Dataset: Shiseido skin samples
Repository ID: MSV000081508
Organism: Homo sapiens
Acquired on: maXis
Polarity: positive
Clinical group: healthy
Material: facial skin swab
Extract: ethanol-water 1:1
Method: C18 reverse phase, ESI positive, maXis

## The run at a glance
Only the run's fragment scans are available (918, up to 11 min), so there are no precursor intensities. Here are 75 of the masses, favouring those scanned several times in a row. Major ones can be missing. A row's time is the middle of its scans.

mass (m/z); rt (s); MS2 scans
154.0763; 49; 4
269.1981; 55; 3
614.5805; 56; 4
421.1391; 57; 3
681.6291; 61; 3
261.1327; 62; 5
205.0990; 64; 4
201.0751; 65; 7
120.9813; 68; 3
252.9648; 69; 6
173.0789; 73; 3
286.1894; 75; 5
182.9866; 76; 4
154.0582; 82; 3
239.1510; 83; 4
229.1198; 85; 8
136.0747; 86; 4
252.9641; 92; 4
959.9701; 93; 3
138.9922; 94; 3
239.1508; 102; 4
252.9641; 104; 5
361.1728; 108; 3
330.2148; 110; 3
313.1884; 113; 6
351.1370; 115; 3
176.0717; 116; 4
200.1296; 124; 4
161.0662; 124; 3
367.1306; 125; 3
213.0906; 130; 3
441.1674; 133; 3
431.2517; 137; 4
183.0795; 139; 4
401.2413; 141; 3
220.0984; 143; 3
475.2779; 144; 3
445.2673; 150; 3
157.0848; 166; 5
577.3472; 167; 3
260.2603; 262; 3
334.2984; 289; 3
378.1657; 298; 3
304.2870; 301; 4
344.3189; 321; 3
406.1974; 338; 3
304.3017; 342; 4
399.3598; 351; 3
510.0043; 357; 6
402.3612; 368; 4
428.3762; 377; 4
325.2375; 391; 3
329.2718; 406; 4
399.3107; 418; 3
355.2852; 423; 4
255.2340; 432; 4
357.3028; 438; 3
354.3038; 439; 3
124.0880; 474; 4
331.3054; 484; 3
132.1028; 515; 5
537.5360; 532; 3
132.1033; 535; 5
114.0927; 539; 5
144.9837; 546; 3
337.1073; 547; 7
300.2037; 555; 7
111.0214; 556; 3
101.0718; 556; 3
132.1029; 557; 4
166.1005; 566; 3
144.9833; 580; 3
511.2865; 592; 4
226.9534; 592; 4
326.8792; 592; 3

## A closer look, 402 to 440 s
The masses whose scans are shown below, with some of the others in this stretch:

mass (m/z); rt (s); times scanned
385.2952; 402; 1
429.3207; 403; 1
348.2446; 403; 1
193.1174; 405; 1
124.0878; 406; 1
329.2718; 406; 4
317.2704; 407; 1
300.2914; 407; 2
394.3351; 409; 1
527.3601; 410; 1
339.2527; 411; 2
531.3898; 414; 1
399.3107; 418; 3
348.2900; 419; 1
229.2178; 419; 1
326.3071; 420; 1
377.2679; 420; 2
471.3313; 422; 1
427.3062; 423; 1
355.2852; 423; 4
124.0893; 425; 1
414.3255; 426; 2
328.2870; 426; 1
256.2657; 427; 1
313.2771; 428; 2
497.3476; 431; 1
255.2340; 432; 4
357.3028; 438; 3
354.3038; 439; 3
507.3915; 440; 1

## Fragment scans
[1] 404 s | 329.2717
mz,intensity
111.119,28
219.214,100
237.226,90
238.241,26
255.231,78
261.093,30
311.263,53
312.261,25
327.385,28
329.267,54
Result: Ion formula probably C19H37O4+. Some main peaks are unassigned, so the spectrum may be mixed.

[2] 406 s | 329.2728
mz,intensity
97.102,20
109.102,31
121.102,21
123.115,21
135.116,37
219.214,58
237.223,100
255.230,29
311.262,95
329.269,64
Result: Likely the lipid MG 16:1 (C19H36O4, [M+H]+). Confidence 0.75.
Peak assignments: m/z 97.102 C7H13+; m/z 109.102 C8H13+; m/z 121.102 C9H13+; m/z 135.116 C10H15+; m/z 237.223 C16H29O+ (loss of C3H8O3); m/z 255.230 C16H31O2+ (loss of C3H6O2); m/z 329.269 C19H37O4+ (precursor)

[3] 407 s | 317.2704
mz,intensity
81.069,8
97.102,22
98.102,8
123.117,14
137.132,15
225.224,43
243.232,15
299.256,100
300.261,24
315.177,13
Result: Likely the lipid MG 15:0 (C18H36O4, [M+H]+). Confidence 0.78.
Peak assignments: m/z 81.069 C6H9+; m/z 97.102 C7H13+; m/z 123.117 C9H15+; m/z 137.132 C10H17+; m/z 225.224 C15H29O+ (loss of C3H8O3); m/z 243.232 C15H31O2+ (loss of C3H6O2); m/z 299.256 C18H35O3+ (loss of H2O)

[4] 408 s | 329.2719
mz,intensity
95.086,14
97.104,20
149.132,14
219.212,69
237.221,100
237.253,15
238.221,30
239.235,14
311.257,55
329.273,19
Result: Likely the lipid MG 16:1 (C19H36O4, [M+H]+). Confidence 0.72.
Peak assignments: m/z 95.086 C7H11+; m/z 149.132 C11H17+; m/z 219.212 C16H27+; m/z 237.221 C16H29O+ (loss of C3H8O3); m/z 239.235 C16H31O+ (loss of C3H6O3); m/z 311.257 C19H35O3+ (loss of H2O)

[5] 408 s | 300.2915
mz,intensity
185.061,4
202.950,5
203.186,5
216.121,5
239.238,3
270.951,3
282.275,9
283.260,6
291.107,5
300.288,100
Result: Ion formula probably C18H38NO2+.

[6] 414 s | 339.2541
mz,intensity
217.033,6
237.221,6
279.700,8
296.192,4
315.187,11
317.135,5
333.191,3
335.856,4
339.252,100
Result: Elutes with scan 3, and the two masses fit one molecule, C18H36O4, as [M+H]+ there and [M+Na]+ here. So this ion is probably C18H36NaO4+.

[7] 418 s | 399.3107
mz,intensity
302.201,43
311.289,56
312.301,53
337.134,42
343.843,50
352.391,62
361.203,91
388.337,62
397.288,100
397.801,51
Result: Ion formula probably C21H44NaO5+. This ion alone may not settle the call.

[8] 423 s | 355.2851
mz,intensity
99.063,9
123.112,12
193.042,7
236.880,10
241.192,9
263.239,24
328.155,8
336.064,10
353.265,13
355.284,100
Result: Tentatively the lipid MG 18:2 (C21H38O4, [M+H]+).

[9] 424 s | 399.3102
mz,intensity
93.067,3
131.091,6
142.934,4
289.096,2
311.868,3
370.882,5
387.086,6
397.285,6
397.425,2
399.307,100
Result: Ion formula probably C21H44NaO5+. This ion alone may not settle the call.

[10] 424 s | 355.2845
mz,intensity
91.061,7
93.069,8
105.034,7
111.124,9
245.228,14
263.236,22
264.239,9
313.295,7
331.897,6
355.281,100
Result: Ion formula probably C21H39O4+.

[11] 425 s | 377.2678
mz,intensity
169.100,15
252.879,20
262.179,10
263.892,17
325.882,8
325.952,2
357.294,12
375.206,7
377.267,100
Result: Elutes with scan 8, and together they fit one molecule, C21H38O4, as [M+H]+ there and [M+Na]+ here. The ion is then C21H38NaO4+.

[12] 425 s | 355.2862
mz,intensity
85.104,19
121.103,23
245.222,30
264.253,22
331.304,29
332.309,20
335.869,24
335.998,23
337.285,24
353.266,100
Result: Ion formula probably C21H39O4+. A better scan would help confirm this.

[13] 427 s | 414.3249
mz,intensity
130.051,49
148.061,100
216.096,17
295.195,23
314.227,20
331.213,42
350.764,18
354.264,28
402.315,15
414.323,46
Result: Ion formula probably C23H44NO5+. A better scan would help confirm this.

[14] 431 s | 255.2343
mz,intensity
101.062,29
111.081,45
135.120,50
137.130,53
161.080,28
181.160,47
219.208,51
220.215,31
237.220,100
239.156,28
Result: Ion formula probably C16H31O2+.

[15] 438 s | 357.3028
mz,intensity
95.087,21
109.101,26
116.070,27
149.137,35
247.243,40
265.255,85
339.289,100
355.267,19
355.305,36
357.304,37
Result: C21H41O4+; most likely C21H40O4 as [M+H]+. No structure assigned. Confidence 0.83.
Peak assignments: m/z 95.087 C7H11+; m/z 109.101 C8H13+; m/z 247.243 C18H31+; m/z 265.255 C18H33O+ (loss of C3H8O3); m/z 339.289 C21H39O3+ (loss of H2O); m/z 357.304 C21H41O4+ (precursor)

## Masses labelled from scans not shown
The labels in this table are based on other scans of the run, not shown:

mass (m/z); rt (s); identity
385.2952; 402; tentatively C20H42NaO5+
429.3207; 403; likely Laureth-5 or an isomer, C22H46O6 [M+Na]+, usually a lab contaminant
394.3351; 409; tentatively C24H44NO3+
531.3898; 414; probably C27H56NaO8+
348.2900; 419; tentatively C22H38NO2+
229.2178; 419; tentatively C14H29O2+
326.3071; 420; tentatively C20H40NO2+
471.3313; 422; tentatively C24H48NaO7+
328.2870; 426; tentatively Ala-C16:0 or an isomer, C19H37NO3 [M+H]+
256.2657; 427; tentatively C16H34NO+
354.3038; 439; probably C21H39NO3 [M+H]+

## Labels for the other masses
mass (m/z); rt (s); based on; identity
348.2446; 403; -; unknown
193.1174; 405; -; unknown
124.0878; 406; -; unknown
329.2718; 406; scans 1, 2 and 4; likely MG 16:1, C19H36O4 [M+H]+
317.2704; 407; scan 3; likely MG 15:0, C18H36O4 [M+H]+
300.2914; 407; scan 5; tentatively C18H38NO2+
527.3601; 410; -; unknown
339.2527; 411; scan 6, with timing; probably [M+Na]+ of the molecule that gives 317.2704 (likely MG 15:0)
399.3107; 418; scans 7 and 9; tentatively C21H44NaO5+
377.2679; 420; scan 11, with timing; probably [M+Na]+ of the molecule that gives 355.2852 (tentatively MG 18:2)
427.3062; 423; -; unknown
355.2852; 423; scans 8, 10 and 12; tentatively MG 18:2, C21H38O4 [M+H]+
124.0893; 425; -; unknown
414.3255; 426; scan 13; tentatively C23H44NO5+
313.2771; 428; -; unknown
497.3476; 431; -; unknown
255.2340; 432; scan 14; tentatively C16H31O2+
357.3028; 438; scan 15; probably C21H40O4 [M+H]+
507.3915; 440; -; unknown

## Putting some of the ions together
- At 407 s, 2 masses probably come from one molecule, likely MG 15:0 (C18H36O4): 317.2704 [M+H]+ and 339.2527 [M+Na]+.
- At 423 s, 2 masses probably come from one molecule, tentatively MG 18:2 (C21H38O4): 355.2852 [M+H]+ and 377.2679 [M+Na]+.